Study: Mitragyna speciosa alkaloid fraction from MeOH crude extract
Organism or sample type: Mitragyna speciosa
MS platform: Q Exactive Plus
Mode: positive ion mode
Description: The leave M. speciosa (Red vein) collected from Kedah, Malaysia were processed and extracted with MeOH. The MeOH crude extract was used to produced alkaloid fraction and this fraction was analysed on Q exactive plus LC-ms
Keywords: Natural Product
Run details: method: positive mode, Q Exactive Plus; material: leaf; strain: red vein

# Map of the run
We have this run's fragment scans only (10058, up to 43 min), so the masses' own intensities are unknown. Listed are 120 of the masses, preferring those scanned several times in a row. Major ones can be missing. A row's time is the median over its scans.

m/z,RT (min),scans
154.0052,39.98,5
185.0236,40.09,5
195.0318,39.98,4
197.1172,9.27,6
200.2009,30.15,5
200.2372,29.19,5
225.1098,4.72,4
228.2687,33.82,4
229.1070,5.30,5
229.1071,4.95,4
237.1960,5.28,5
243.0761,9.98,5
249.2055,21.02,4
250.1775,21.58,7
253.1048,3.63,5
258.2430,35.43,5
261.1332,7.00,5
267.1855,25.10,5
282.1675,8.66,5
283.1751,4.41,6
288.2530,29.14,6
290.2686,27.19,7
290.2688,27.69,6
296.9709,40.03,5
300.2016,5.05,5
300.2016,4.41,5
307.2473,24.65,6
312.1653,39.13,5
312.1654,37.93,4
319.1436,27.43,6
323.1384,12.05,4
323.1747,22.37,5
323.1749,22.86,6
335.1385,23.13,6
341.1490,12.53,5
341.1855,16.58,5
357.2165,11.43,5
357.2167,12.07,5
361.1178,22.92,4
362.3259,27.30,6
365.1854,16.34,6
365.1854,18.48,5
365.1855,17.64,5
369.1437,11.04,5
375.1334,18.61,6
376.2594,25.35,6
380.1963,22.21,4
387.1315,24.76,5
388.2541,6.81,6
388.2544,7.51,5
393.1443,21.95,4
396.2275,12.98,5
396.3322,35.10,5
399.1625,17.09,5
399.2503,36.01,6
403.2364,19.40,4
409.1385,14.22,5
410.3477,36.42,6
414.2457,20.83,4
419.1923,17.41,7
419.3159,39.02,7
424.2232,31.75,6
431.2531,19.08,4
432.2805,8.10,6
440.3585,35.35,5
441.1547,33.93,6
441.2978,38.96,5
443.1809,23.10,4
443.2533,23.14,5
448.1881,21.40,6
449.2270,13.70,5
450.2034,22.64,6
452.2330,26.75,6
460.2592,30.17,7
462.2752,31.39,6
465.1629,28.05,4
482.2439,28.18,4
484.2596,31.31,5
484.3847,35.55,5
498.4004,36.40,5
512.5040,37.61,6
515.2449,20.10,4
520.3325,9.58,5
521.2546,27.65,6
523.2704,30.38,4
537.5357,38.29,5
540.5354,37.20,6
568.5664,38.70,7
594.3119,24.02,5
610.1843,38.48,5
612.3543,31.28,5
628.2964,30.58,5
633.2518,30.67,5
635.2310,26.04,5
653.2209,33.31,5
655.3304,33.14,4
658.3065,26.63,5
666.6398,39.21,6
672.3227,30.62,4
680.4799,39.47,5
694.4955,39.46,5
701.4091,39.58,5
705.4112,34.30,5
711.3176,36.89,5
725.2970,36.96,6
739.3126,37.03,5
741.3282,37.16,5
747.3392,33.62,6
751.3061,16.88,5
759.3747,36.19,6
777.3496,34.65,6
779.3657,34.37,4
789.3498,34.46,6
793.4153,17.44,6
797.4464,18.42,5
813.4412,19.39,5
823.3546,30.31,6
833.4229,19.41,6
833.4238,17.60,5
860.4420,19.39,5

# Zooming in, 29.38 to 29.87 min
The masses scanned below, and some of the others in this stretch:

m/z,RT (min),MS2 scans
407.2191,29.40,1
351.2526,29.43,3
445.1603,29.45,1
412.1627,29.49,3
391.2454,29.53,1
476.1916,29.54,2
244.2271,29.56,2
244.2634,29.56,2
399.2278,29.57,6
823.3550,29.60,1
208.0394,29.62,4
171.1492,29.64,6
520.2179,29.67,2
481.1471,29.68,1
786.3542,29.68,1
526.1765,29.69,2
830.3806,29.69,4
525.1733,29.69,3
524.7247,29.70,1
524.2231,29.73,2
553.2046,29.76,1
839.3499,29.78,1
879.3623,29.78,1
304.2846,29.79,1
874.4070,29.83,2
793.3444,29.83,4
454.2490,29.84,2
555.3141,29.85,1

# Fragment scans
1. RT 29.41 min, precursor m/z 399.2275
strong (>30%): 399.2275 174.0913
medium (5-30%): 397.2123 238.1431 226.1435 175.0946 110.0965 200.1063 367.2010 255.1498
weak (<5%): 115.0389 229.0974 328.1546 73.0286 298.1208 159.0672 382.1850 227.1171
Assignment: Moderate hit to Mitragynine, COC=C(C(=O)OC)C1CC2c3[nH]c4cccc(OC)c4c3CCN2CC1CC; C23H30N2O4 as [M+H]+. The formula is firmer than the structure.
Peak formulas, by exact mass:
399.2275 C23H31N2O4+ (precursor)
367.2010 C22H27N2O3+ (loss of CH4O)
328.1546 C19H22NO4+ (loss of C4H9N)
255.1498 C16H19N2O+ (loss of C7H12O3)
238.1431 C13H20NO3+ (loss of C10H11NO)
226.1435 C12H20NO3+ (loss of C11H11NO)
200.1063 C13H14NO+ (loss of C10H17NO3)
174.0913 C11H12NO+
110.0965 C7H12N+

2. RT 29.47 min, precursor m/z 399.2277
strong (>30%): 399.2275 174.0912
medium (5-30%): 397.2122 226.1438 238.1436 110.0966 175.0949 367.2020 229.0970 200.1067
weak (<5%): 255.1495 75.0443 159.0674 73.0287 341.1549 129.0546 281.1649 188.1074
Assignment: Formula C23H30N2O4, ion [M+H]+. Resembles Mitragynine (CCC1CN2CCc3c([nH]c4cccc(OC)c34)C2CC1C(=COC)C(=O)OC) but not peak for peak; possibly an isomer. Belongs to Alkaloids and derivatives / Corynanthean-type alkaloids.
Peak formulas, by exact mass:
399.2275 C23H31N2O4+ (precursor)
367.2020 C22H27N2O3+ (loss of CH4O)
255.1495 C16H19N2O+ (loss of C7H12O3)
238.1436 C13H20NO3+ (loss of C10H11NO)
226.1438 C12H20NO3+ (loss of C11H11NO)
200.1067 C13H14NO+ (loss of C10H17NO3)
188.1074 C12H14NO+
174.0912 C11H12NO+
129.0546 C6H9O3+
110.0966 C7H12N+

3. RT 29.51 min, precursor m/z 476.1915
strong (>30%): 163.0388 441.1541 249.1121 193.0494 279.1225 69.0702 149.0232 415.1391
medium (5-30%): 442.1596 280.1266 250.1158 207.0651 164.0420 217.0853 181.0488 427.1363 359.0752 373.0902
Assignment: Ion C24H30NO9+, likely [M+NH4]+ of C24H26O9; structure open.
Peak formulas, by exact mass:
441.1541 C24H25O8+ (loss of H2O + NH3)
415.1391 C22H23O8+ (loss of C2H7NO)
373.0902 C19H17O8+ (loss of C5H13NO)
359.0752 C18H15O8+ (loss of C6H15NO)
279.1225 C15H19O5+ (loss of C9H11NO4)
249.1121 C14H17O4+
217.0853 C13H13O3+
207.0651 C11H11O4+
193.0494 C10H9O4+
181.0488 C9H9O4+
163.0388 C9H7O3+
149.0232 C8H5O3+
69.0702 C5H9+
Ranked candidates for C24H26O9 [M+NH4]+:
0.12 COC(=O)c1ccc(C(=O)OCC(C)(C)COC(=O)c2ccc(C(=O)OCCO)cc2)cc1 (in silico)
0.88 none of these

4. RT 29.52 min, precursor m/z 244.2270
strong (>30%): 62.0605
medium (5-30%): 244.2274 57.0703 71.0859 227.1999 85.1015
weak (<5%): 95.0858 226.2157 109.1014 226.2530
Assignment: Neutral formula C14H29NO2 ([M+H]+); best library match N-lauroylethanolamine, SMILES CCCCCCCCCCCC(=O)NCCO. Chain, branch and double-bond positions are not determined.
Peak formulas, by exact mass:
244.2274 C14H30NO2+ (precursor)
227.1999 C14H27O2+ (loss of NH3)
226.2157 C14H28NO+ (loss of H2O)
109.1014 C8H13+
95.0858 C7H11+
71.0859 C5H11+ (loss of C9H19NO2)
62.0605 C2H8NO+ (loss of C12H22O)
57.0703 C4H9+ (loss of C10H21NO2)

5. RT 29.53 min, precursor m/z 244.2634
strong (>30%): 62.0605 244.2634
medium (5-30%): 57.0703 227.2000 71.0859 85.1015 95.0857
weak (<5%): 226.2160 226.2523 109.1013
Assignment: Ion C15H34NO+, likely [M+H]+ of C15H33NO; structure open.
Peak formulas, by exact mass:
244.2634 C15H34NO+ (precursor)
226.2523 C15H32N+ (loss of H2O)
95.0857 C7H11+
85.1015 C6H13+ (loss of C9H21NO)
71.0859 C5H11+ (loss of C10H23NO)
62.0605 C2H8NO+ (loss of C13H26)
57.0703 C4H9+ (loss of C11H25NO)
Ranked candidates for C15H33NO [M+H]+:
0.10 2-(tridecan-2-ylamino)ethanol, CCCCCCCCCCCC(C)NCCO
0.90 none of these

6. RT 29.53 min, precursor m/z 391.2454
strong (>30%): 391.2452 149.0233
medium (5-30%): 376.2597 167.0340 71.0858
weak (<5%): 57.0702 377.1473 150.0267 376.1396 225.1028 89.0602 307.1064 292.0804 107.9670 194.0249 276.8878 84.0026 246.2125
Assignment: Ion formula probably C21H36NaO5+. This spectrum alone may not be enough to confirm it.
Peak formulas, by exact mass:
391.2452 C21H36NaO5+ (precursor)
167.0340 C8H7O4+
149.0233 C8H5O3+
71.0858 C5H11+
57.0702 C4H9+
Ranked candidates for C21H36O5 [M+Na]+:
0.05 1,2r-diacetoxy-4r-hydroxy-n-heptadeca-16-yne, C#CCCCCCCCCCCCC(O)CC(COC(C)=O)OC(C)=O
0.05 [(2R,4R)-2-acetyloxy-1-hydroxyheptadec-16-yn-4-yl] acetate, C#CCCCCCCCCCCCC(CC(CO)OC(C)=O)OC(C)=O
0.90 none of these

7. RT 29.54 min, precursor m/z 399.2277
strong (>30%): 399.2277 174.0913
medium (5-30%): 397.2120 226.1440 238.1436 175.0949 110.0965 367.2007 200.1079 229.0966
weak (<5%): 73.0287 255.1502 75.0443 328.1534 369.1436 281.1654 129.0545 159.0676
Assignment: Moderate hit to Mitragynine, CCC1CN2CCc3c([nH]c4cccc(OC)c34)C2CC1C(=COC)C(=O)OC; C23H30N2O4 as [M+H]+. The formula is firmer than the structure. Compound class: Alkaloids and derivatives / Corynanthean-type alkaloids.
Peak formulas, by exact mass:
399.2277 C23H31N2O4+ (precursor)
367.2007 C22H27N2O3+ (loss of CH4O)
328.1534 C19H22NO4+ (loss of C4H9N)
255.1502 C16H19N2O+ (loss of C7H12O3)
238.1436 C13H20NO3+ (loss of C10H11NO)
226.1440 C12H20NO3+ (loss of C11H11NO)
200.1079 C13H14NO+ (loss of C10H17NO3)
174.0913 C11H12NO+
129.0545 C6H9O3+
110.0965 C7H12N+

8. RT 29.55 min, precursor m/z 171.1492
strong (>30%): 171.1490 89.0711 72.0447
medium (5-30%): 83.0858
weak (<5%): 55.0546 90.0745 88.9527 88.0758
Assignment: Ion C9H19N2O+, likely [M+H]+ of C9H18N2O; structure open.
Peak formulas, by exact mass:
171.1490 C9H19N2O+ (precursor)
89.0711 C3H9N2O+ (loss of C6H10)
83.0858 C6H11+ (loss of C3H8N2O)
72.0447 C3H6NO+ (loss of C6H13N)
55.0546 C4H7+ (loss of C5H12N2O)
Ranked candidates for C9H18N2O [M+H]+:
0.14 3-Cyclohexyl-1,1-dimethylurea, CN(C)C(=O)NC1CCCCC1
0.86 none of these

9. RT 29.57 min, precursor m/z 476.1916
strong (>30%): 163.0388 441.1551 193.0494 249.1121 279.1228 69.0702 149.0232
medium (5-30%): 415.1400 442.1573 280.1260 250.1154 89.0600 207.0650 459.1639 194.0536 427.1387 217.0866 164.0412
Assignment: Ion C24H30NO9+, likely [M+NH4]+ of C24H26O9; structure open.
Peak formulas, by exact mass:
459.1639 C24H27O9+ (loss of NH3)
441.1551 C24H25O8+ (loss of H2O + NH3)
427.1387 C23H23O8+
415.1400 C22H23O8+ (loss of C2H7NO)
279.1228 C15H19O5+ (loss of C9H11NO4)
249.1121 C14H17O4+
217.0866 C13H13O3+
207.0650 C11H11O4+
193.0494 C10H9O4+
163.0388 C9H7O3+
149.0232 C8H5O3+
89.0600 C4H9O2+
69.0702 C5H9+
Ranked candidates for C24H26O9 [M+NH4]+:
0.12 COC(=O)c1ccc(C(=O)OCC(C)(C)COC(=O)c2ccc(C(=O)OCCO)cc2)cc1 (in silico)
0.88 none of these

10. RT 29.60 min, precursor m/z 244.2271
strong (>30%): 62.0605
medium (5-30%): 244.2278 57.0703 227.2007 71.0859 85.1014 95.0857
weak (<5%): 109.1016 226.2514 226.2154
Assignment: C14H29NO2, seen as [M+H]+. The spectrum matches N-lauroylethanolamine, CCCCCCCCCCCC(=O)NCCO (MSI level 2). Branching and double-bond position are not determined by this spectrum. Class: Organic nitrogen compounds > Organonitrogen compounds.
Peak formulas, by exact mass:
244.2278 C14H30NO2+ (precursor)
227.2007 C14H27O2+ (loss of NH3)
226.2154 C14H28NO+ (loss of H2O)
109.1016 C8H13+
95.0857 C7H11+
71.0859 C5H11+ (loss of C9H19NO2)
62.0605 C2H8NO+ (loss of C12H22O)
57.0703 C4H9+ (loss of C10H21NO2)

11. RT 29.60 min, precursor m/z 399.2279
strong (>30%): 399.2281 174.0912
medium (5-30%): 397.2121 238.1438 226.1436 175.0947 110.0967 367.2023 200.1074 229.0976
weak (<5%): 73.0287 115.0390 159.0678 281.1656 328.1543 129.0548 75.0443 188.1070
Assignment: Tentative: Mitragynine (C23H30N2O4, [M+H]+), CCC1CN2CCc3c([nH]c4cccc(OC)c34)C2CC1C(=COC)C(=O)OC, or a close isomer. Belongs to Corynanthean-type alkaloids.
Peak formulas, by exact mass:
399.2281 C23H31N2O4+ (precursor)
367.2023 C22H27N2O3+ (loss of CH4O)
328.1543 C19H22NO4+ (loss of C4H9N)
238.1438 C13H20NO3+ (loss of C10H11NO)
226.1436 C12H20NO3+ (loss of C11H11NO)
200.1074 C13H14NO+ (loss of C10H17NO3)
174.0912 C11H12NO+
129.0548 C6H9O3+
110.0967 C7H12N+

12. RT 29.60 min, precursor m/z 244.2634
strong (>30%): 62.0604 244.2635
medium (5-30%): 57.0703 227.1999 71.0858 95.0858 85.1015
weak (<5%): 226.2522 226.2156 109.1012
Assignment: Ion C15H34NO+, likely [M+H]+ of C15H33NO; structure open.
Peak formulas, by exact mass:
244.2635 C15H34NO+ (precursor)
95.0858 C7H11+
85.1015 C6H13+ (loss of C9H21NO)
71.0858 C5H11+ (loss of C10H23NO)
62.0604 C2H8NO+ (loss of C13H26)
57.0703 C4H9+ (loss of C11H25NO)
Ranked candidates for C15H33NO [M+H]+:
0.10 2-(tridecan-2-ylamino)ethanol, CCCCCCCCCCCC(C)NCCO
0.90 none of these

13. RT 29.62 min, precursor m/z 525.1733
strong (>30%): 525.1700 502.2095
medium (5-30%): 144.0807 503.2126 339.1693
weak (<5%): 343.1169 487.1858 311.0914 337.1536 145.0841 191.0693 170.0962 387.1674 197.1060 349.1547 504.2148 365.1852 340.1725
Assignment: The ion is C26H30NaO10+. Another ion of the same compound would help confirm this.

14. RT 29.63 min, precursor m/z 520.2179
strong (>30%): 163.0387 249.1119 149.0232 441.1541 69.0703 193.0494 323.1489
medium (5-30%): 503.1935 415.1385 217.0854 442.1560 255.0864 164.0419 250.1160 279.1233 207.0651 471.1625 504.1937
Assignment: Ion C26H34NO10+, likely [M+NH4]+ of C26H30O10; structure open.
Peak formulas, by exact mass:
503.1935 C26H31O10+ (loss of NH3)
471.1625 C25H27O9+
441.1541 C24H25O8+
415.1385 C22H23O8+ (loss of C4H11NO2)
323.1489 C17H23O6+ (loss of C9H11NO4)
279.1233 C15H19O5+
255.0864 C12H15O6+
249.1119 C14H17O4+
217.0854 C13H13O3+
207.0651 C11H11O4+
193.0494 C10H9O4+
163.0387 C9H7O3+
149.0232 C8H5O3+
69.0703 C5H9+

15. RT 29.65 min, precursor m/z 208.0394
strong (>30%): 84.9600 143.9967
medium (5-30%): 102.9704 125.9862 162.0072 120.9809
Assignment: Probably not a sample metabolite as such: calcium adduct ion, CaC7H10N3O2+.

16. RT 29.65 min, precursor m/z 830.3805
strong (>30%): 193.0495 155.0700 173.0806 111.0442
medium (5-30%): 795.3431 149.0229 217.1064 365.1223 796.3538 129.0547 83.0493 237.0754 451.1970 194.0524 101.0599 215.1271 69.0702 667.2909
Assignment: Ion formula probably C39H60NO18+.
Peak formulas, by exact mass:
796.3538 C39H56O17+•
795.3431 C39H55O17+ (loss of H2O + NH3)
451.1970 C23H31O9+
365.1223 C18H21O8+
237.0754 C12H13O5+
217.1064 C10H17O5+
215.1271 C11H19O4+
193.0495 C10H9O4+
173.0806 C8H13O4+
155.0700 C8H11O3+
149.0229 C8H5O3+
129.0547 C6H9O3+
111.0442 C6H7O2+
101.0599 C5H9O2+
83.0493 C5H7O+
69.0702 C5H9+

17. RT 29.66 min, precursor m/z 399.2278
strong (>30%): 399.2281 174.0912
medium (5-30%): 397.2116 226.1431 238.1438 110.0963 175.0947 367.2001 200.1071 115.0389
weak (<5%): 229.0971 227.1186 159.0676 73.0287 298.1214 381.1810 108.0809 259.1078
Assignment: C23H30N2O4, [M+H]+: Mitragynine or an isomer (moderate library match). CCC1CN2CCc3c([nH]c4cccc(OC)c34)C2CC1C(=COC)C(=O)OC. (Alkaloids and derivatives > Corynanthean-type alkaloids).
Peak formulas, by exact mass:
399.2281 C23H31N2O4+ (precursor)
367.2001 C22H27N2O3+ (loss of CH4O)
238.1438 C13H20NO3+ (loss of C10H11NO)
226.1431 C12H20NO3+ (loss of C11H11NO)
200.1071 C13H14NO+ (loss of C10H17NO3)
174.0912 C11H12NO+
110.0963 C7H12N+
108.0809 C7H10N+

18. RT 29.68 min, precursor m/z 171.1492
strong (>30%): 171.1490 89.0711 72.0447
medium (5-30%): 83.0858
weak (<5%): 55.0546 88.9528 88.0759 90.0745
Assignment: Ion C9H19N2O+, likely [M+H]+ of C9H18N2O; structure open.
Peak formulas, by exact mass:
171.1490 C9H19N2O+ (precursor)
89.0711 C3H9N2O+ (loss of C6H10)
83.0858 C6H11+ (loss of C3H8N2O)
72.0447 C3H6NO+ (loss of C6H13N)
55.0546 C4H7+ (loss of C5H12N2O)
Ranked candidates for C9H18N2O [M+H]+:
0.14 3-Cyclohexyl-1,1-dimethylurea, CN(C)C(=O)NC1CCCCC1
0.86 none of these

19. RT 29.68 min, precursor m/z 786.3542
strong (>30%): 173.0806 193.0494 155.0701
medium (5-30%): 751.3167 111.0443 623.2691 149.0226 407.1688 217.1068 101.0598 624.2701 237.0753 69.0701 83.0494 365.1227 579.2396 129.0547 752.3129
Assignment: Ion formula probably C37H56NO17+.
Peak formulas, by exact mass:
752.3129 C36H50NO16+
751.3167 C37H51O16+ (loss of H2O + NH3)
623.2691 C31H43O13+ (loss of C6H13NO4)
407.1688 C21H27O8+
365.1227 C18H21O8+
237.0753 C12H13O5+
217.1068 C10H17O5+
193.0494 C10H9O4+
173.0806 C8H13O4+
155.0701 C8H11O3+
149.0226 C8H5O3+
129.0547 C6H9O3+
111.0443 C6H7O2+
101.0598 C5H9O2+
83.0494 C5H7O+
69.0701 C5H9+
Ranked candidates for C37H52O17 [M+NH4]+:
0.13 C=CC(=O)OCCCCC(=O)OC1COC(OC(=O)CCCCOC(=O)C=C)C(OC(=O)CCCCOC(O)C=C)C1OC(=O)CCCCOC(=O)C=C
0.10 C=CC(=O)OCCCCC(=O)OC1COC(OC(=O)CCCCOC(=O)C=C)C(OC(=O)CCCCOC(=O)C=C)C1OC(=O)CCCCOC(O)C=C
0.04 C=CC(=O)OCCCCC(=O)OC1COC(OC(=O)CCCCOC(=O)C=C)C(OC(=O)CCCCOC(=O)C=C)C1OC(O)CCCCOC(=O)C=C
0.04 C=CC(=O)OCCCCC(=O)OC1COC(OC(=O)CCCCOC(=O)C=C)C(OC(O)CCCCOC(=O)C=C)C1OC(=O)CCCCOC(=O)C=C
0.69 none of these

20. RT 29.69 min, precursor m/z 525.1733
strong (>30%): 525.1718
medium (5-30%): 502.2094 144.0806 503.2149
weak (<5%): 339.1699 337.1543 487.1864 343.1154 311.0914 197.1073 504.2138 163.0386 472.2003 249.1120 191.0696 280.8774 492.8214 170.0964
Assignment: Appears at about the same time as scan 14, and together they fit one molecule, C26H30O10, as [M+NH4]+ there and [M+Na]+ here. The ion is then C26H30NaO10+.

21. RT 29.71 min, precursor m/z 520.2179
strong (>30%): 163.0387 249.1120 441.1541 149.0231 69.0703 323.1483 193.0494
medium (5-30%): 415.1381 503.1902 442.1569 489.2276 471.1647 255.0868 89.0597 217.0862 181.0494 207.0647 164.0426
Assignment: Ion C26H34NO10+, likely [M+NH4]+ of C26H30O10; structure open.
Peak formulas, by exact mass:
503.1902 C26H31O10+ (loss of NH3)
471.1647 C25H27O9+
441.1541 C24H25O8+
415.1381 C22H23O8+ (loss of C4H11NO2)
323.1483 C17H23O6+ (loss of C9H11NO4)
255.0868 C12H15O6+
249.1120 C14H17O4+
217.0862 C13H13O3+
207.0647 C11H11O4+
193.0494 C10H9O4+
181.0494 C9H9O4+
163.0387 C9H7O3+
149.0231 C8H5O3+
89.0597 C4H9O2+
69.0703 C5H9+

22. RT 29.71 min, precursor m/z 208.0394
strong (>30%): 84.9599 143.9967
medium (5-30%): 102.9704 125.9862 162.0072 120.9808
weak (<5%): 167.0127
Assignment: Probably not a sample metabolite as such: calcium adduct ion, CaC7H10N3O2+.

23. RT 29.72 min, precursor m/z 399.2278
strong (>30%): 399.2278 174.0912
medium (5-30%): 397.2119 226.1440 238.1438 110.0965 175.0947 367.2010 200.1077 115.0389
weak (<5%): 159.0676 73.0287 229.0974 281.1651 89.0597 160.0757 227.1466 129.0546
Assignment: Tentative: Mitragynine (C23H30N2O4, [M+H]+), CCC1CN2CCc3c([nH]c4cccc(OC)c34)C2CC1C(=COC)C(=O)OC, or a close isomer.
Peak formulas, by exact mass:
399.2278 C23H31N2O4+ (precursor)
367.2010 C22H27N2O3+ (loss of CH4O)
238.1438 C13H20NO3+ (loss of C10H11NO)
226.1440 C12H20NO3+ (loss of C11H11NO)
200.1077 C13H14NO+ (loss of C10H17NO3)
174.0912 C11H12NO+
160.0757 C10H10NO+
129.0546 C6H9O3+
110.0965 C7H12N+

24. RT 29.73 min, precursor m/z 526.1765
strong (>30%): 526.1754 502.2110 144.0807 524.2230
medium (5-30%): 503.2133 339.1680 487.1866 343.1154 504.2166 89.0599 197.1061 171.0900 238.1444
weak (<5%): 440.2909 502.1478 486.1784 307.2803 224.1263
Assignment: Low-mass fragments fit 144.0807 C10H10N+, 89.0599 C4H9O2+.

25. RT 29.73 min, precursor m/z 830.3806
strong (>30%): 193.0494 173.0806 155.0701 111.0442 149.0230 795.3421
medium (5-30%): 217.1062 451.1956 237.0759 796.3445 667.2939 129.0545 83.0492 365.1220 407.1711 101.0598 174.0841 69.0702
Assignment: Ion formula probably C39H60NO18+.
Peak formulas, by exact mass:
795.3421 C39H55O17+ (loss of H2O + NH3)
667.2939 C33H47O14+ (loss of C6H13NO4)
451.1956 C23H31O9+
407.1711 C21H27O8+
365.1220 C18H21O8+
237.0759 C12H13O5+
217.1062 C10H17O5+
193.0494 C10H9O4+
173.0806 C8H13O4+
155.0701 C8H11O3+
149.0230 C8H5O3+
129.0545 C6H9O3+
111.0442 C6H7O2+
101.0598 C5H9O2+
83.0492 C5H7O+
69.0702 C5H9+

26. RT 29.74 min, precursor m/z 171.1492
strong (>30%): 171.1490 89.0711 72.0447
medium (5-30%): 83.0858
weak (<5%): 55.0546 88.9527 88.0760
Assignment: Ion C9H19N2O+, likely [M+H]+ of C9H18N2O; structure open.
Peak formulas, by exact mass:
171.1490 C9H19N2O+ (precursor)
89.0711 C3H9N2O+ (loss of C6H10)
83.0858 C6H11+ (loss of C3H8N2O)
72.0447 C3H6NO+ (loss of C6H13N)
55.0546 C4H7+ (loss of C5H12N2O)
Ranked candidates for C9H18N2O [M+H]+:
0.14 3-Cyclohexyl-1,1-dimethylurea, CN(C)C(=O)NC1CCCCC1
0.86 none of these

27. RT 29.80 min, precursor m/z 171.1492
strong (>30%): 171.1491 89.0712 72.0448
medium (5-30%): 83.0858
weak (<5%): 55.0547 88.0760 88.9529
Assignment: Ion C9H19N2O+, likely [M+H]+ of C9H18N2O; structure open.
Peak formulas, by exact mass:
171.1491 C9H19N2O+ (precursor)
89.0712 C3H9N2O+ (loss of C6H10)
88.0760 C4H10NO+ (loss of C5H9N)
83.0858 C6H11+ (loss of C3H8N2O)
72.0448 C3H6NO+ (loss of C6H13N)
55.0547 C4H7+ (loss of C5H12N2O)
Ranked candidates for C9H18N2O [M+H]+:
0.14 3-Cyclohexyl-1,1-dimethylurea, CN(C)C(=O)NC1CCCCC1
0.86 none of these

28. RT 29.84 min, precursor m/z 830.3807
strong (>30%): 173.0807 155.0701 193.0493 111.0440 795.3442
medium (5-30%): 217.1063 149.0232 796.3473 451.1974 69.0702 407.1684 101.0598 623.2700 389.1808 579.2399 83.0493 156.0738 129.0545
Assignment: Ion formula probably C39H60NO18+.
Peak formulas, by exact mass:
795.3442 C39H55O17+ (loss of H2O + NH3)
623.2700 C31H43O13+
451.1974 C23H31O9+
407.1684 C21H27O8+
389.1808 C18H29O9+
217.1063 C10H17O5+
193.0493 C10H9O4+
173.0807 C8H13O4+
155.0701 C8H11O3+
149.0232 C8H5O3+
129.0545 C6H9O3+
111.0440 C6H7O2+
101.0598 C5H9O2+
83.0493 C5H7O+
69.0702 C5H9+

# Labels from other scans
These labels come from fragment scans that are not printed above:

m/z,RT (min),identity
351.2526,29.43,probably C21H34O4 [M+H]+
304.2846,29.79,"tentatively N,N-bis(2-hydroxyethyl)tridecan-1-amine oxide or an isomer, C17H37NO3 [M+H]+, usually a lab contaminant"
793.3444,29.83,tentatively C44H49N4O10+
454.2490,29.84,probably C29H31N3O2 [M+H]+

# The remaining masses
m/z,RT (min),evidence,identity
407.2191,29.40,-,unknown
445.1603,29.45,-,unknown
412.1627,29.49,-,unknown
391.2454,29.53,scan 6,tentatively C21H36NaO5+
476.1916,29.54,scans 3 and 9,probably C24H26O9 [M+NH4]+
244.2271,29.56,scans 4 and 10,"putatively N-lauroylethanolamine or an isomer, C14H29NO2 [M+H]+"
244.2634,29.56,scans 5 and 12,probably C15H33NO [M+H]+
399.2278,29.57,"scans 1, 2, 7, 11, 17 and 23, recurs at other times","tentatively Mitragynine or an isomer, C23H30N2O4 [M+H]+ (perhaps background, or a peak's tail)"
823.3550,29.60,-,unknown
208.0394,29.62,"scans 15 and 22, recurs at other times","probably a calcium adduct ion (perhaps background, or a peak's tail)"
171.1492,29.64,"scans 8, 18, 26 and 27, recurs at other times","probably C9H18N2O [M+H]+ (perhaps background, or a peak's tail)"
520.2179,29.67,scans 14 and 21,probably C26H30O10 [M+NH4]+
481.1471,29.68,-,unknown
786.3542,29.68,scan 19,tentatively C37H56NO17+
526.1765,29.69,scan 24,unknown
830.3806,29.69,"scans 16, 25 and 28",tentatively C39H60NO18+
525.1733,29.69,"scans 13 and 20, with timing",probably [M+Na]+ of the molecule that gives 520.2179 (C26H30O10)
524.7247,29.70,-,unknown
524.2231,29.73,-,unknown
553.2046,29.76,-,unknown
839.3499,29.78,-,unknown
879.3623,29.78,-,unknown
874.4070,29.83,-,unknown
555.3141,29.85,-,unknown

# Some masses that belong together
- At 29.67 min, 2 masses probably come from one molecule, C26H30O10: 520.2179 [M+NH4]+ and 525.1733 [M+Na]+.